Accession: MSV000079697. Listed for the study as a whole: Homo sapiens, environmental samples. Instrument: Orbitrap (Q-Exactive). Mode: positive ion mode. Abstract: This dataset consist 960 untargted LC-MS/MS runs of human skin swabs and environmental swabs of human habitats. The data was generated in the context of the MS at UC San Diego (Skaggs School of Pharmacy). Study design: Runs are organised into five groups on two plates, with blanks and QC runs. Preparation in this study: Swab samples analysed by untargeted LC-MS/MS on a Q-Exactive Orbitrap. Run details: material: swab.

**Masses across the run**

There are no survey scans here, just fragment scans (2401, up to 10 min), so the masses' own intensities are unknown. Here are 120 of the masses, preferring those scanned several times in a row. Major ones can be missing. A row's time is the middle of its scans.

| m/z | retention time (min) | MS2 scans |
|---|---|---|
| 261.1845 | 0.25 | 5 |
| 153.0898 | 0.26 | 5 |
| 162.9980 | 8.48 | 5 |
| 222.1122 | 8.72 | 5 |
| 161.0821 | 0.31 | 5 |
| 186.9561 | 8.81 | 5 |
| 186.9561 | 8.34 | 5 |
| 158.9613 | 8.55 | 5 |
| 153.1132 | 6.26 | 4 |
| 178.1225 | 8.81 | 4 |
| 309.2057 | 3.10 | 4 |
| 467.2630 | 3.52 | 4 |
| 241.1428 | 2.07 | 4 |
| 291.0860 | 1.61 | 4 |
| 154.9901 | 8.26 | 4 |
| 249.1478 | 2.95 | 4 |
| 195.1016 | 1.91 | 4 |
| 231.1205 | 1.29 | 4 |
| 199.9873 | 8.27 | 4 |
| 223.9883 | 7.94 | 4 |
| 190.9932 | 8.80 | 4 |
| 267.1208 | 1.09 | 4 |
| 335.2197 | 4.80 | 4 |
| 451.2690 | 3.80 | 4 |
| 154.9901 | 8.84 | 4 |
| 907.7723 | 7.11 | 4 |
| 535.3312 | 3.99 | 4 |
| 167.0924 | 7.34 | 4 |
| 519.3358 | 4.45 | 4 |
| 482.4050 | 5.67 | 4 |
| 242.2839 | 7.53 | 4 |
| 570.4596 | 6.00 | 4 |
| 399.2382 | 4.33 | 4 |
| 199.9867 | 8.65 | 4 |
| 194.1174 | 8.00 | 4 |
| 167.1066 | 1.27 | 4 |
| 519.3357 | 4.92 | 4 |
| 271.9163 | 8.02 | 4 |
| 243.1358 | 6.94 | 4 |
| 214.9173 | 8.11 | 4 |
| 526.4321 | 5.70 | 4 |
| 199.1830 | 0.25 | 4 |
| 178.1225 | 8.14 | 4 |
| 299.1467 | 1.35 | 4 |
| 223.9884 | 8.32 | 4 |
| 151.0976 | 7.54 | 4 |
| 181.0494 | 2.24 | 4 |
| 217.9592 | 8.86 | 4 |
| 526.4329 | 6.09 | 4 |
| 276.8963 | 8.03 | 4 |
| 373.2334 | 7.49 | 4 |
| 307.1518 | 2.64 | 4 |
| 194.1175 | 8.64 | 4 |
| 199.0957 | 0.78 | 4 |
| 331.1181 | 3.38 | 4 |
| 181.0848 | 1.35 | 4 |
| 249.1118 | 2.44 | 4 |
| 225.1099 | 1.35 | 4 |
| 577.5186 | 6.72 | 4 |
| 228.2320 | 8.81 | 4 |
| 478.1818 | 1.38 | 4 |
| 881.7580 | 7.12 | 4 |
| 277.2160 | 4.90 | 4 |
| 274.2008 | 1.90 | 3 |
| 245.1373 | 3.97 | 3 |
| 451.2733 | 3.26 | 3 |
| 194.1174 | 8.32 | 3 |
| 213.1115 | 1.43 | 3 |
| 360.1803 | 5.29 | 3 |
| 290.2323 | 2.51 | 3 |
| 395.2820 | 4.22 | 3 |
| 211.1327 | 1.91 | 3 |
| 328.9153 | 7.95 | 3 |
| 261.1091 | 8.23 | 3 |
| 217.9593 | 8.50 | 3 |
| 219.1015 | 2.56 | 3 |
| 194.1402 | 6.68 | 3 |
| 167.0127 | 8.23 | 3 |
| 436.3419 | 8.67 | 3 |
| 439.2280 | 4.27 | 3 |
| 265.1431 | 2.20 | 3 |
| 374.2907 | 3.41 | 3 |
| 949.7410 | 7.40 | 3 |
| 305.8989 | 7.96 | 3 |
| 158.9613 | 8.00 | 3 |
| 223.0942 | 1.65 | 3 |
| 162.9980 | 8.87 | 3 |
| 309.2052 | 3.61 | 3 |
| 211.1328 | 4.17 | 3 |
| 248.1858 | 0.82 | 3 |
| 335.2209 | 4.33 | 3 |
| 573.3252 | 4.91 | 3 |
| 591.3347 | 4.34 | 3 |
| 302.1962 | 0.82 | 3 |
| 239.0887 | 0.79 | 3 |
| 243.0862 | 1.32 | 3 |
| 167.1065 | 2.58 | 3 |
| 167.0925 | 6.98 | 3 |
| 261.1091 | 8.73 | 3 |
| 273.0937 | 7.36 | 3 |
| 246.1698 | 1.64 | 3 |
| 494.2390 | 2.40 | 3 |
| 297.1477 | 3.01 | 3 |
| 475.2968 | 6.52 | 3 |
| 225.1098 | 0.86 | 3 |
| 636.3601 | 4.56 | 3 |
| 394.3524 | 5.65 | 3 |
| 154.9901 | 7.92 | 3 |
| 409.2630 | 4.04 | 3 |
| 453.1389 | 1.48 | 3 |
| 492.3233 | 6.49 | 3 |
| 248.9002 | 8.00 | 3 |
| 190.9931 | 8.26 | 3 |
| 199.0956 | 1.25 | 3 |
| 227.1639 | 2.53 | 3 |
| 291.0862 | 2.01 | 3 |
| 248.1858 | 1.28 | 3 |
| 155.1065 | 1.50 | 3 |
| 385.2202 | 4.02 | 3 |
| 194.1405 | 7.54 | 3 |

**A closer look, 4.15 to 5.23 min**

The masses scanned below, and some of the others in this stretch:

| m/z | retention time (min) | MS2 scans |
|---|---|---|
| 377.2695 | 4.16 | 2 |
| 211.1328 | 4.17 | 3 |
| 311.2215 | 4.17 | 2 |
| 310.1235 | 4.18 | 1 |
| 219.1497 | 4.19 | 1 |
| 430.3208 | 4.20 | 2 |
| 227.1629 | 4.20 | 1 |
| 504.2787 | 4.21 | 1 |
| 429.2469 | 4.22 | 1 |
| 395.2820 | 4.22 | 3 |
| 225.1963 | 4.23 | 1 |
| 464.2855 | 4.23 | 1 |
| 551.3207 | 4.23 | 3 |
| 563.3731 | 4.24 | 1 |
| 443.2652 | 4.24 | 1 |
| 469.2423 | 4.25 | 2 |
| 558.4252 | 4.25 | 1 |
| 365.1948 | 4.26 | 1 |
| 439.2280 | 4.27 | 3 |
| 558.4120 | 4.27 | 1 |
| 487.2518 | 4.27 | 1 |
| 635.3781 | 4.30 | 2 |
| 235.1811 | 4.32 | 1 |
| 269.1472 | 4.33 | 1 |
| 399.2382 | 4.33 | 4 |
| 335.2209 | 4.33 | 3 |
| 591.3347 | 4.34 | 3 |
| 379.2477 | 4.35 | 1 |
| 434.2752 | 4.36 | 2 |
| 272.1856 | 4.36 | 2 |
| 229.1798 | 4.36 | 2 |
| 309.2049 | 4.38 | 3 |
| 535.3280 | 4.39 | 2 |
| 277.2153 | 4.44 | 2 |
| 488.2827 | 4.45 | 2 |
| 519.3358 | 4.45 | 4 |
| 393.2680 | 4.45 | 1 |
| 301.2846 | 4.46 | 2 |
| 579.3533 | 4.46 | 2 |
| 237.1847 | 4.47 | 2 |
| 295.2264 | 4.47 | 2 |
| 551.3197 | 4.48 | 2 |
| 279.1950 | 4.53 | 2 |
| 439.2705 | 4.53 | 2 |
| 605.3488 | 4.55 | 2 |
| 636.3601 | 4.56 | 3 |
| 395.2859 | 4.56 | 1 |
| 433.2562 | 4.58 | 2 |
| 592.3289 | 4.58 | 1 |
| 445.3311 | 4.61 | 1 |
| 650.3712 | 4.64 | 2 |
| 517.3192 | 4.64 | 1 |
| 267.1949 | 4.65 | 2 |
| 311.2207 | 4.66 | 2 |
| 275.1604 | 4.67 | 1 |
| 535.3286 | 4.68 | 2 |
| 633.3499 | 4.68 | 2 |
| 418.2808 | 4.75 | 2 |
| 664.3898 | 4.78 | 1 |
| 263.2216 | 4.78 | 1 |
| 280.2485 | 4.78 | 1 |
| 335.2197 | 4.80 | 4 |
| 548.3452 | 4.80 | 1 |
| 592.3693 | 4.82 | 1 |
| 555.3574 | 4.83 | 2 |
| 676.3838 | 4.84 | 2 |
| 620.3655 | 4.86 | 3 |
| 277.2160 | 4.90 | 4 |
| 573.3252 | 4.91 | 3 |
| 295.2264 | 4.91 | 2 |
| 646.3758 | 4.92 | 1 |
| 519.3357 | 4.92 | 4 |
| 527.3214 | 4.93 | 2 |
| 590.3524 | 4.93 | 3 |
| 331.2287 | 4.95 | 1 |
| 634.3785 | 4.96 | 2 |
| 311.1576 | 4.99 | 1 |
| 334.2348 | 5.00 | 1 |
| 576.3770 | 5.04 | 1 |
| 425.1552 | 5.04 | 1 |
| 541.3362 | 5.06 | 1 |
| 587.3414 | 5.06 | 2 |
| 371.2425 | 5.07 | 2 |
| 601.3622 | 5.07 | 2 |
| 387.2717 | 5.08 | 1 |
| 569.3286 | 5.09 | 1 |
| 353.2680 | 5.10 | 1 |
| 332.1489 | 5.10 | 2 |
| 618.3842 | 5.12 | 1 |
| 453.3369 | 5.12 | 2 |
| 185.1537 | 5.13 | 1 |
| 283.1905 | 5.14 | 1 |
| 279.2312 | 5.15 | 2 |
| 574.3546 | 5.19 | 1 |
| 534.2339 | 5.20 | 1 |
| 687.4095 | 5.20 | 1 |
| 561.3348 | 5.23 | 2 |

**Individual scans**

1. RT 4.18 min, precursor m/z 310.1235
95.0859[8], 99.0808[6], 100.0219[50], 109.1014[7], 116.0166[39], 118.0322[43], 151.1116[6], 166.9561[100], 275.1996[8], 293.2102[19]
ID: By mass alone: 109.1014 C8H13+, 99.0808 C6H11O+, 95.0859 C7H11+. No confident formula. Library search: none.

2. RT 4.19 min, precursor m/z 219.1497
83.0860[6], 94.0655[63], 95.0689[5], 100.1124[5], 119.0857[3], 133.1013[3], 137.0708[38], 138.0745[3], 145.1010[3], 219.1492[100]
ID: Ion C13H19N2O+, likely [M+H]+ of C13H18N2O; structure open. (p = 0.86).
Chance of each structure for C13H18N2O [M+H]+: 0.16 1-cyclohexyl-3-phenylurea, O=C(Nc1ccccc1)NC1CCCCC1; 0.84 something else
Annotated peaks: 83.0860 C6H11+ (C7H8N2O lost); 94.0655 C6H8N+ (C7H11NO lost); 100.1124 C6H14N+ (C7H5NO lost); 119.0857 C9H11+ (C4H8N2O lost); 137.0708 C7H9N2O+ (C6H10 lost); 145.1010 C11H13+ (C2H6N2O lost); 219.1492 precursor

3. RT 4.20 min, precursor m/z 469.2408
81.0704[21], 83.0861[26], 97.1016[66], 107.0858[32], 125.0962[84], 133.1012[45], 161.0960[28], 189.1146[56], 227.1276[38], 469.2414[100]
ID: Ion C22H38NaO9+, likely [M+Na]+ of C22H38O9; structure open. This scan alone may not settle the call. (p = 0.83).
Annotated peaks: 81.0704 C6H9+; 83.0861 C6H11+; 97.1016 C7H13+; 107.0858 C8H11+; 161.0960 C11H13O+; 227.1276 C12H19O4+; 469.2414 precursor

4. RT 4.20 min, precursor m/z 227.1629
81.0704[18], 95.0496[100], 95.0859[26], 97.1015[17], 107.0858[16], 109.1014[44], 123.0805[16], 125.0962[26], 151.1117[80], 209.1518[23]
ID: Ion C13H23O3+, likely [M+H]+ of C13H22O3; structure open. (p = 0.89).
Annotated peaks: 81.0704 C6H9+ (C7H14O3 lost); 95.0496 C6H7O+ (C7H16O2 lost); 95.0859 C7H11+ (C6H12O3 lost); 97.1015 C7H13+ (C6H10O3 lost); 107.0858 C8H11+ (C5H12O3 lost); 109.1014 C8H13+ (C5H10O3 lost); 151.1117 C10H15O+ (C3H8O2 lost)

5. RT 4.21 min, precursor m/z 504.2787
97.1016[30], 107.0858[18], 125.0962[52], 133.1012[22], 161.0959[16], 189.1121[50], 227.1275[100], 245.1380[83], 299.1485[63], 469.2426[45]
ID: Neutral losses: H2O + NH3 to 469.2426. Tentative formulas, best first: C24H42NO10+ 0.70. The first would be C24H38O10 as [M+NH4]+. Assuming C24H42NO10+: fragments: 469.2426 C24H37O9+, 299.1485 C15H23O6+, 245.1380 C12H21O5+, 227.1275 C12H19O4+, 189.1121 C9H17O4+, 161.0959 C11H13O+, 107.0858 C8H11+, 97.1016 C7H13+. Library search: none.

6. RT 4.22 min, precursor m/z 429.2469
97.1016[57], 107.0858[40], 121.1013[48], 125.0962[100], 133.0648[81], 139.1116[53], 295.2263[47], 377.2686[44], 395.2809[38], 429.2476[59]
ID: The ion is C22H37O8+. This scan alone may not settle the call. (p = 0.96).
Annotated peaks: 97.1016 C7H13+; 107.0858 C8H11+; 133.0648 C9H9O+; 139.1116 C9H15O+; 295.2263 C18H31O3+ (C4H6O5 lost); 429.2476 precursor

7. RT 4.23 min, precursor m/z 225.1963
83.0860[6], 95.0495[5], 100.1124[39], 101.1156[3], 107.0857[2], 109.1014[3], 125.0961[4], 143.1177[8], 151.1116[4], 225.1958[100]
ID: Likely Dicyclohexylurea, O=C(NC1CCCCC1)NC1CCCCC1 (C13H24N2O, [M+H]+). (p = 0.79).
Chance of each structure for C13H24N2O [M+H]+: 0.79 Dicyclohexylurea, O=C(NC1CCCCC1)NC1CCCCC1; 0.21 something else
Annotated peaks: 83.0860 C6H11+ from *C1CCCCC1; 95.0495 C6H7O+ (C7H18N2 lost); 100.1124 C6H14N+ from *NC1CCCCC1; 107.0857 C8H11+ (C5H14N2O lost); 109.1014 C8H13+ (C5H12N2O lost); 143.1177 C7H15N2O+ from *NC(=O)NC1CCCCC1; 151.1116 C10H15O+ (C3H10N2 lost); 225.1958 precursor

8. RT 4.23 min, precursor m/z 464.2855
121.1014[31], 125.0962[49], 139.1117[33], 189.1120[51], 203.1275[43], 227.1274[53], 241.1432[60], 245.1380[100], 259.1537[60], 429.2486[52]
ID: Appears at about the same time as scan 3, and together they fit one molecule, C22H38O9, as [M+Na]+ there and [M+NH4]+ here. That would make the ion C22H42NO9+.
Annotated peaks: 139.1117 C9H15O+; 189.1120 C9H17O4+; 203.1275 C10H19O4+; 227.1274 C12H19O4+; 241.1432 C13H21O4+; 245.1380 C12H21O5+; 259.1537 C13H23O5+; 429.2486 C22H37O8+ (H2O + NH3 lost)

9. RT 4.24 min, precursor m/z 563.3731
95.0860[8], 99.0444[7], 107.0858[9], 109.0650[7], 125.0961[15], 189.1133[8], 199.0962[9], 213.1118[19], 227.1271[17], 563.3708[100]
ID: Tentative formulas, best first: C36H51O5+ 0.79. Assuming C36H51O5+: assigned product ions: 227.1271 C12H19O4+, 213.1118 C11H17O4+, 199.0962 C10H15O4+, 189.1133 C9H17O4+, 109.0650 C7H9O+, 107.0858 C8H11+, 99.0444 C5H7O2+, 95.0860 C7H11+. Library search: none.

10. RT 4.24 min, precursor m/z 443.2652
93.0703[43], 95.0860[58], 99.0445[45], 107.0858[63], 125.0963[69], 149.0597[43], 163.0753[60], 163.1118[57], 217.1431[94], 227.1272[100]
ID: Ion C23H39O8+, likely [M+H]+ of C23H38O8; structure open. (p = 0.90).
Annotated peaks: 93.0703 C7H9+; 95.0860 C7H11+; 99.0445 C5H7O2+; 107.0858 C8H11+; 149.0597 C9H9O2+; 163.0753 C10H11O2+; 163.1118 C11H15O+; 217.1431 C11H21O4+; 227.1272 C12H19O4+

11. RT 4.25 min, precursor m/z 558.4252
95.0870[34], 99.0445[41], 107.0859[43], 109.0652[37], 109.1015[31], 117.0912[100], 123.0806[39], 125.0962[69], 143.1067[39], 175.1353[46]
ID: By mass alone: 117.0912 C6H13O2+, 109.1015 C8H13+, 109.0652 C7H9O+, 107.0859 C8H11+, 99.0445 C5H7O2+. Tentative formulas, best first: C33H56N3O4+ 0.26. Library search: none.

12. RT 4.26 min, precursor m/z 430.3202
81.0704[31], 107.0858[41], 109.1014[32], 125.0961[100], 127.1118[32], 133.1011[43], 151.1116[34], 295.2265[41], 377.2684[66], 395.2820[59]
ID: By mass alone: 109.1014 C8H13+, 107.0858 C8H11+, 81.0704 C6H9+. No confident formula. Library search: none.

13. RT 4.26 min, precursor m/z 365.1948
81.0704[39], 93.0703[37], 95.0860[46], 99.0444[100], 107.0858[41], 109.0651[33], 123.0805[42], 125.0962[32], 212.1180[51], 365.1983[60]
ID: Ion C20H29O6+, likely [M+H]+ of C20H28O6; structure open. This scan alone may not settle the call. (p = 0.71).
Annotated peaks: 81.0704 C6H9+; 93.0703 C7H9+; 95.0860 C7H11+; 99.0444 C5H7O2+; 107.0858 C8H11+; 109.0651 C7H9O+; 365.1983 precursor

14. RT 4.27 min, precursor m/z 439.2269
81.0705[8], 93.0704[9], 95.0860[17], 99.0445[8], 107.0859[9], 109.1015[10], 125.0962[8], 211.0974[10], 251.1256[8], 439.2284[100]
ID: By mass alone: 109.1015 C8H13+, 107.0859 C8H11+, 99.0445 C5H7O2+, 95.0860 C7H11+, 93.0704 C7H9+, 81.0705 C6H9+. No confident formula. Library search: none.

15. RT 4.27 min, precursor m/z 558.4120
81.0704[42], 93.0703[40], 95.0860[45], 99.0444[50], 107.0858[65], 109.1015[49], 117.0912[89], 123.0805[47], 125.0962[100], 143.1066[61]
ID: By mass alone: 117.0912 C6H13O2+, 109.1015 C8H13+, 107.0858 C8H11+, 99.0444 C5H7O2+, 95.0860 C7H11+, 93.0703 C7H9+, 81.0704 C6H9+. Tentative formulas, best first: C34H56NO5+ 0.28. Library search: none.

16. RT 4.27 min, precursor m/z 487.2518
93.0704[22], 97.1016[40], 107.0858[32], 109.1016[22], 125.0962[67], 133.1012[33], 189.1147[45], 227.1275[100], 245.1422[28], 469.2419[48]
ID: Best ion formula, uncertain: C24H39O10+.
Annotated peaks: 93.0704 C7H9+; 97.1016 C7H13+; 107.0858 C8H11+; 109.1016 C8H13+; 227.1275 C12H19O4+; 469.2419 C24H37O9+ (H2O lost)

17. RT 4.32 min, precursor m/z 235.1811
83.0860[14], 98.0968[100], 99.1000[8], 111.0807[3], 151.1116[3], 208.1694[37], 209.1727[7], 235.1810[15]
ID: By mass alone: 98.0968 C6H12N+, 83.0860 C6H11+. Tentative formulas, best first: C14H23N2O+ 0.13. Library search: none.

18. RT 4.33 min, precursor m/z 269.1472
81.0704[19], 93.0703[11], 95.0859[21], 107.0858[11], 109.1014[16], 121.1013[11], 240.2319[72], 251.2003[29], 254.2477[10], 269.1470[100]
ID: The ion is C11H22N2NaO4+. Another ion of the same compound would help confirm this.

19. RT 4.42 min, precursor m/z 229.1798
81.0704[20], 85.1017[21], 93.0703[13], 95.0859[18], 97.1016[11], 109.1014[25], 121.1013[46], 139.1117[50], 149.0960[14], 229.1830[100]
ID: Tentative formulas, best first: C13H25O3+ 0.88. Assuming C13H25O3+: assigned ions: 139.1117 C9H15O+, 109.1014 C8H13+, 97.1016 C7H13+, 95.0859 C7H11+, 93.0703 C7H9+, 85.1017 C6H13+, 81.0704 C6H9+. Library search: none. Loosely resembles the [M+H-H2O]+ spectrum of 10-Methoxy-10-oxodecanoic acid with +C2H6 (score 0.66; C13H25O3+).

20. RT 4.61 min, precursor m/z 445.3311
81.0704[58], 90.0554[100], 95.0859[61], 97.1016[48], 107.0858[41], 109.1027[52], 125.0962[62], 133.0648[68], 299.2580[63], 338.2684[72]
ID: Best ion formula, uncertain: C28H45O4+. (p = 0.57).
Annotated peaks: 81.0704 C6H9+; 95.0859 C7H11+; 97.1016 C7H13+; 107.0858 C8H11+; 133.0648 C9H9O+; 299.2580 C18H35O3+ (C10H10O lost)

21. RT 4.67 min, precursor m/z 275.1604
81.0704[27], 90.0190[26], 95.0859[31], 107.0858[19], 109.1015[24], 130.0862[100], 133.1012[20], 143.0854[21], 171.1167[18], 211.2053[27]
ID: The ion is C15H24NaO3+. Another ion of the same compound would help confirm this. (p = 0.94).
Annotated peaks: 81.0704 C6H9+ (C9H15NaO3 lost); 95.0859 C7H11+ (C8H13NaO3 lost); 107.0858 C8H11+ (C7H13NaO3 lost); 109.1015 C8H13+ (C7H11NaO3 lost); 143.0854 C11H11+; 171.1167 C13H15+

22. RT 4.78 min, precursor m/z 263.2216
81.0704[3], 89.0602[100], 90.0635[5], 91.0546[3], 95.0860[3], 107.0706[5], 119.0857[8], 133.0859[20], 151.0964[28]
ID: Likely 2-[2-(2-octoxyethoxy)ethoxy]ethanol, CCCCCCCCOCCOCCOCCO (C14H30O4, [M+H]+). (p = 0.75). Likely class: Organooxygen compounds.
Chance of each structure for C14H30O4 [M+H]+: 0.75 2-[2-(2-octoxyethoxy)ethoxy]ethanol, CCCCCCCCOCCOCCOCCO; 0.03 2-[2-[2-(2-ethylhexoxy)ethoxy]ethoxy]ethanol, CCCCC(CC)COCCOCCOCCO; 0.22 something else
Annotated peaks: 107.0706 C4H11O3+ from *OCCOCCO; 119.0857 C9H11+; 151.0964 C6H15O4+ from *OCCOCCOCCO

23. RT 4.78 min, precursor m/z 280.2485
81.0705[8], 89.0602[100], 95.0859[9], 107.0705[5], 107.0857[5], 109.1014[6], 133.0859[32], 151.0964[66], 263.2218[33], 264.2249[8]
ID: Appears at about the same time as scan 22, and the two masses fit one molecule, C14H30O4, as [M+H]+ there and [M+NH4]+ here. [M+NH4]+ of C14H30O4; a weak lead is 2-[2-(2-octoxyethoxy)ethoxy]ethanol, CCCCCCCCOCCOCCOCCO or something close to it. (p = 0.52). Likely class: Organooxygen compounds.
Chance of each structure for C14H30O4 [M+NH4]+: 0.43 2-[2-(2-octoxyethoxy)ethoxy]ethanol, CCCCCCCCOCCOCCOCCO; 0.57 something else
Annotated peaks: 81.0705 C6H9+; 95.0859 C7H11+; 107.0705 C4H11O3+ (C10H23NO lost); 107.0857 C8H11+; 109.1014 C8H13+; 151.0964 C6H15O4+ (C8H19N lost); 263.2218 C14H31O4+ (NH3 lost)

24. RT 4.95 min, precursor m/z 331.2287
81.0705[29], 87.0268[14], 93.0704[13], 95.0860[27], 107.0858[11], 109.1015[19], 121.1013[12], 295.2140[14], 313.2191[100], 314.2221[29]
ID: Ion C18H35O3S+, likely [M+H]+ of C18H34O3S; structure open. (p = 0.76).
Chance of each structure for C18H34O3S [M+H]+: 0.07 O=C(O)CCCCCCCC1CCC(CCCCCCO)S1 (in silico); 0.04 8-[3-[(2R)-2-hydroxyoctyl]thiiran-2-yl]octanoic acid, CCCCCCC(O)CC1SC1CCCCCCCC(=O)O; 0.89 something else
Annotated peaks: 81.0705 C6H9+; 87.0268 C4H7S+; 93.0704 C7H9+; 95.0860 C7H11+; 107.0858 C8H11+; 109.1015 C8H13+; 313.2191 C18H33O2S+ (H2O lost)

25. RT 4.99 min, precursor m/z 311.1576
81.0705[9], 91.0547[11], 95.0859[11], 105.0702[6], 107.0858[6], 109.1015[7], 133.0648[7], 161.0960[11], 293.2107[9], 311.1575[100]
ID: By mass alone: 109.1015 C8H13+, 107.0858 C8H11+, 105.0702 C8H9+, 95.0859 C7H11+, 91.0547 C7H7+, 81.0705 C6H9+. Possible markers: 91.0547 (benzyl or tropylium). No confident formula. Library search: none.

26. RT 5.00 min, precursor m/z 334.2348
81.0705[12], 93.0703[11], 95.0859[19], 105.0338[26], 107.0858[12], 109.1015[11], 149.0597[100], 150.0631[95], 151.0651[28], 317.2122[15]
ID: By mass alone: 109.1015 C8H13+, 107.0858 C8H11+, 95.0859 C7H11+, 93.0703 C7H9+, 81.0705 C6H9+. No confident formula. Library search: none.

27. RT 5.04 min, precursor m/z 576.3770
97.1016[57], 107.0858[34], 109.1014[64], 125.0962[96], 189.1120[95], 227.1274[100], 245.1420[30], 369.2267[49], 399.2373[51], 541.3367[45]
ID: The ion is C29H54NO10+. (p = 0.96).
Annotated peaks: 97.1016 C7H13+; 107.0858 C8H11+; 109.1014 C8H13+; 189.1120 C9H17O4+; 227.1274 C12H19O4+; 245.1420 C15H19NO2+•; 369.2267 C20H33O6+; 399.2373 C21H35O7+ (C8H19NO3 lost); 541.3367 C29H49O9+ (H2O + NH3 lost)

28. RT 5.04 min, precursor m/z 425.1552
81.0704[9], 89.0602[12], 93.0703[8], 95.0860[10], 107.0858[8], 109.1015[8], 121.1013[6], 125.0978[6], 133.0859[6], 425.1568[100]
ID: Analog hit: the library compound | CC(=O)OC1C(O)C(C)(O)C(C=CC(=O)O)C2(C)CCCC(C)(C)C12 | [M+K]+ | delta +31.9898 | +O2. Ion C19H30KO8+, neutral C19H30O8. Treat the relationship as a lead only.
Annotated peaks: 81.0704 C6H9+; 89.0602 C4H9O2+; 93.0703 C7H9+; 95.0860 C7H11+; 107.0858 C8H11+; 109.1015 C8H13+; 425.1568 precursor

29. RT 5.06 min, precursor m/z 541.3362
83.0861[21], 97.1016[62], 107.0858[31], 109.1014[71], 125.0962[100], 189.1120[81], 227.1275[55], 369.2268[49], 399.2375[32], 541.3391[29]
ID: Level 4: C29H49O9+.
Annotated peaks: 83.0861 C6H11+; 97.1016 C7H13+; 107.0858 C8H11+; 109.1014 C8H13+; 189.1120 C9H17O4+; 227.1275 C12H19O4+; 369.2268 C20H33O6+ (C9H16O3 lost); 399.2375 C21H35O7+ (C8H14O2 lost); 541.3391 precursor

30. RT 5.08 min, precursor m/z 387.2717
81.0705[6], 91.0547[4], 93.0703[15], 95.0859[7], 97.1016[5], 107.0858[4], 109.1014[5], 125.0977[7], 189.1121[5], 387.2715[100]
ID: Ion C19H40NaO6+, likely [M+Na]+ of C19H40O6; structure open. (p = 0.88). Likely class: Organooxygen compounds. Another ion of the same compound would help confirm this.
Annotated peaks: 81.0705 C6H9+; 91.0547 C7H7+; 93.0703 C7H9+; 95.0859 C7H11+; 97.1016 C7H13+; 107.0858 C8H11+; 109.1014 C8H13+; 189.1121 C9H17O4+; 387.2715 precursor

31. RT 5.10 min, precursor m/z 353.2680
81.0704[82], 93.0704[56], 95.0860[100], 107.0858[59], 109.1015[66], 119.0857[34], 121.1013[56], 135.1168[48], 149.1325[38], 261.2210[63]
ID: Ion C21H37O4+, likely [M+H]+ of C21H36O4; structure open. (p = 0.99).
Annotated peaks: 81.0704 C6H9+; 93.0704 C7H9+; 95.0860 C7H11+; 107.0858 C8H11+; 109.1015 C8H13+; 119.0857 C9H11+; 135.1168 C10H15+; 149.1325 C11H17+; 261.2210 C18H29O+ (C3H8O3 lost)

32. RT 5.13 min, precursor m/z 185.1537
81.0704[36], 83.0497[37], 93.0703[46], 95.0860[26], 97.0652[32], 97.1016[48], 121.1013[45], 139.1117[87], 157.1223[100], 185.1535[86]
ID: The ion is C11H21O2+. (p = 0.99).
Annotated peaks: 81.0704 C6H9+ (C5H12O2 lost); 83.0497 C5H7O+ (C6H14O lost); 93.0703 C7H9+; 95.0860 C7H11+ (C4H10O2 lost); 97.0652 C6H9O+ (C5H12O lost); 97.1016 C7H13+ (C4H8O2 lost); 139.1117 C9H15O+ (C2H6O lost); 157.1223 C9H17O2+ (C2H4 lost); 185.1535 precursor

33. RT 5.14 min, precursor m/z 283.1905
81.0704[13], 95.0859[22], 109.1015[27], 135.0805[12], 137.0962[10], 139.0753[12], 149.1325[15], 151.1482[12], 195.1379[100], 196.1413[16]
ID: Ion C16H27O4+, likely [M+H]+ of C16H26O4; structure open. (p = 0.92).
Annotated peaks: 81.0704 C6H9+; 95.0859 C7H11+ (C9H16O4 lost); 109.1015 C8H13+ (C8H14O4 lost); 137.0962 C9H13O+ (C7H14O3 lost); 139.0753 C8H11O2+ (C8H16O2 lost); 149.1325 C11H17+ (C5H10O4 lost); 151.1482 C11H19+ (C5H8O4 lost); 195.1379 C12H19O2+ (C4H8O2 lost)

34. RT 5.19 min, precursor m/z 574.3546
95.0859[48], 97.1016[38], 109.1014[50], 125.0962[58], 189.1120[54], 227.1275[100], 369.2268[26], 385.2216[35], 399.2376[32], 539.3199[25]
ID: Neutral losses: H2O + NH3 to 539.3199. By mass alone: 109.1014 C8H13+, 97.1016 C7H13+, 95.0859 C7H11+. Tentative formulas, best first: C33H52NO5S+ 0.09. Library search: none.

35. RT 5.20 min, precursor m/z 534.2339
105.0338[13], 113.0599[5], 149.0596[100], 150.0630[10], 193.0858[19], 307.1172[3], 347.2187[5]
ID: Ion C27H36NO10+, likely [M+NH4]+ of C27H32O10; structure open. (p = 0.91). Likely class: Benzene and substituted derivatives.
Chance of each structure for C27H32O10 [M+NH4]+: 0.17 O=C(CCCC(=O)OCCOCCOC(=O)c1ccccc1)OCCOCCOC(=O)c1ccccc1 (in silico); 0.03 CC(CC(=O)OCCOCCOC(=O)c1ccccc1)C(=O)OCCOCCOC(=O)c1ccccc1 (in silico); 0.80 something else
Annotated peaks: 105.0338 C7H5O+; 113.0599 C6H9O2+; 149.0596 C9H9O2+; 193.0858 C11H13O3+

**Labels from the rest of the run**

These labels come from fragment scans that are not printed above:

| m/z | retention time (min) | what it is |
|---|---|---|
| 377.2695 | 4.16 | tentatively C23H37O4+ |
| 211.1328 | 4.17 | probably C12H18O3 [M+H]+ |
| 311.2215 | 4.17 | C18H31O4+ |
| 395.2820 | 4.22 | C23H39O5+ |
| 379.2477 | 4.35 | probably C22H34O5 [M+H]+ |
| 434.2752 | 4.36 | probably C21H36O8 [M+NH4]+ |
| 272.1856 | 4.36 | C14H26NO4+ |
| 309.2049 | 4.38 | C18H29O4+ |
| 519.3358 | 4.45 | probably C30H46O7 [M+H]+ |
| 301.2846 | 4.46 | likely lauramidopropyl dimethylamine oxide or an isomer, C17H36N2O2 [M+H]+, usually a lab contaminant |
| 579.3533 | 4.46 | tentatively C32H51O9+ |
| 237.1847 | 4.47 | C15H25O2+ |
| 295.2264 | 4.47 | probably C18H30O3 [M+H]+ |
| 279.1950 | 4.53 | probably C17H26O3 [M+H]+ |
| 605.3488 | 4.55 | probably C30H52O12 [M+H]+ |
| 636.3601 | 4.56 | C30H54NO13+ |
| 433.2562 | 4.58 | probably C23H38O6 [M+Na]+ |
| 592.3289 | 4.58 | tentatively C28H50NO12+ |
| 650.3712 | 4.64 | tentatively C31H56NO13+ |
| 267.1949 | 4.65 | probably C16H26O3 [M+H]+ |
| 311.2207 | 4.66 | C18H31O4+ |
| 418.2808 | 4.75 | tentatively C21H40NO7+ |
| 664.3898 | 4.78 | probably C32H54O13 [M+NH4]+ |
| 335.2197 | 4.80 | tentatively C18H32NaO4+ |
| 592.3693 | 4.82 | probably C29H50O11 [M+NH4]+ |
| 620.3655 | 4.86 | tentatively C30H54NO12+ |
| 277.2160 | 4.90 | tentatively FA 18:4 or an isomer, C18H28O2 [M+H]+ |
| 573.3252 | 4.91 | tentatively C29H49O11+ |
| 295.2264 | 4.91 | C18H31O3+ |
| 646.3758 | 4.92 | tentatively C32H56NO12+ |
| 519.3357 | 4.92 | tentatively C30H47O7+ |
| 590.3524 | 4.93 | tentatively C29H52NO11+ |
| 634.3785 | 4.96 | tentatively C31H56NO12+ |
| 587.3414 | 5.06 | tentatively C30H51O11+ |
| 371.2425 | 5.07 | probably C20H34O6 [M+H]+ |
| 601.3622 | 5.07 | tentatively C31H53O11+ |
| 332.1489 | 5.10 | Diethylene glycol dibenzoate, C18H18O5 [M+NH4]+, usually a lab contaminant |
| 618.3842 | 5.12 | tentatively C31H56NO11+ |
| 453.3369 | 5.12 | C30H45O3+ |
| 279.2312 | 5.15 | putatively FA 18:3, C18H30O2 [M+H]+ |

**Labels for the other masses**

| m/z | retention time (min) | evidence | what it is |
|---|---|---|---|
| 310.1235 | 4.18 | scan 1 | no label |
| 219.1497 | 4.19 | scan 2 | probably C13H18N2O [M+H]+ |
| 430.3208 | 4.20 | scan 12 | no label |
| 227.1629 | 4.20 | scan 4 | probably C13H22O3 [M+H]+ |
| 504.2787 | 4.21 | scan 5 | no label |
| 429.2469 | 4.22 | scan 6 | probably C22H37O8+ |
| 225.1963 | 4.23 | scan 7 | likely Dicyclohexylurea, C13H24N2O [M+H]+, usually a lab contaminant |
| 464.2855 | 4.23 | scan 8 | tentatively C22H42NO9+ |
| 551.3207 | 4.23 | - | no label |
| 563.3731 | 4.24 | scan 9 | no label |
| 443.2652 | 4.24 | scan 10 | probably C23H38O8 [M+H]+ |
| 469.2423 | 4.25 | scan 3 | probably C22H38O9 [M+Na]+ |
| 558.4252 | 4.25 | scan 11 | no label |
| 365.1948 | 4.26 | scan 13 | probably C20H28O6 [M+H]+ |
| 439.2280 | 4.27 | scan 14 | no label |
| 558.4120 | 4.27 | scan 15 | no label |
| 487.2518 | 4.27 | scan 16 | tentatively C24H39O10+ |
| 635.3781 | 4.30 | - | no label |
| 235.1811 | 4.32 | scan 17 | no label |
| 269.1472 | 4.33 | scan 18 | probably C11H22N2NaO4+ |
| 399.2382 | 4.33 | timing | probably [M+H-H2O]+ of the molecule that gives 434.2752 (C21H36O8) |
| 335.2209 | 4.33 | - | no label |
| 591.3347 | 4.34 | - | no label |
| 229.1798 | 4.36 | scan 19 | no label |
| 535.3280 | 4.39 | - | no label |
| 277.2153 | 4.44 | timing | probably [M+H-H2O]+ of the molecule that gives 295.2264 (C18H30O3) |
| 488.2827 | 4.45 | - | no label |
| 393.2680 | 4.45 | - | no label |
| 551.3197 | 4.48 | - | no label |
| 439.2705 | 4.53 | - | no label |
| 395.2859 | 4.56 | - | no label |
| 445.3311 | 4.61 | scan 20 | tentatively C28H45O4+ |
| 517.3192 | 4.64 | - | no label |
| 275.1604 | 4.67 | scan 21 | probably C15H24NaO3+ |
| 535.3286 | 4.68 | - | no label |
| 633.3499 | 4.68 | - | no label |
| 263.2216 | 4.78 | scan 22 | likely 2-[2-(2-octoxyethoxy)ethoxy]ethanol, C14H30O4 [M+H]+, usually a lab contaminant |
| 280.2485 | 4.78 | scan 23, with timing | probably [M+NH4]+ of the molecule that gives 263.2216 (likely 2-[2-(2-octoxyethoxy)ethoxy]ethanol), usually a lab contaminant |
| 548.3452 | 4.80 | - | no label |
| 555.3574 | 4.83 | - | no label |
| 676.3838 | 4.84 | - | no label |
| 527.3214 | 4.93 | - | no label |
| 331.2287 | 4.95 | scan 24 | probably C18H34O3S [M+H]+ |
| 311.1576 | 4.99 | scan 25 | no label |
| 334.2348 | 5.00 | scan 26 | no label |
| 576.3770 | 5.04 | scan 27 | C29H54NO10+ |
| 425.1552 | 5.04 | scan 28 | probably C19H30O8 [M+K]+ |
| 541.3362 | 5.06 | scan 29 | C29H49O9+ |
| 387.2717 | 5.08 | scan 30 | probably C19H40O6 [M+Na]+ |
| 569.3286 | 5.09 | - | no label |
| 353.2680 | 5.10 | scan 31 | probably C21H36O4 [M+H]+ |
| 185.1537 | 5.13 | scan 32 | C11H21O2+ |
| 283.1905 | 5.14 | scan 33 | probably C16H26O4 [M+H]+ |
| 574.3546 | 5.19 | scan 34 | no label |
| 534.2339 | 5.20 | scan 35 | probably C27H32O10 [M+NH4]+ |
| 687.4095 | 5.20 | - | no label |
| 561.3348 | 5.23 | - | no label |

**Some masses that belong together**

- At 4.36 min, 2 masses probably come from one molecule, C21H36O8: 434.2752 [M+NH4]+ and 399.2382 [M+H-H2O]+.
- At 4.47 min, 2 masses probably come from one molecule, C18H30O3: 295.2264 [M+H]+ and 277.2153 [M+H-H2O]+.
- At 4.78 min, 2 masses probably come from one molecule, likely 2-[2-(2-octoxyethoxy)ethoxy]ethanol (C14H30O4), usually a lab contaminant: 263.2216 [M+H]+ and 280.2485 [M+NH4]+.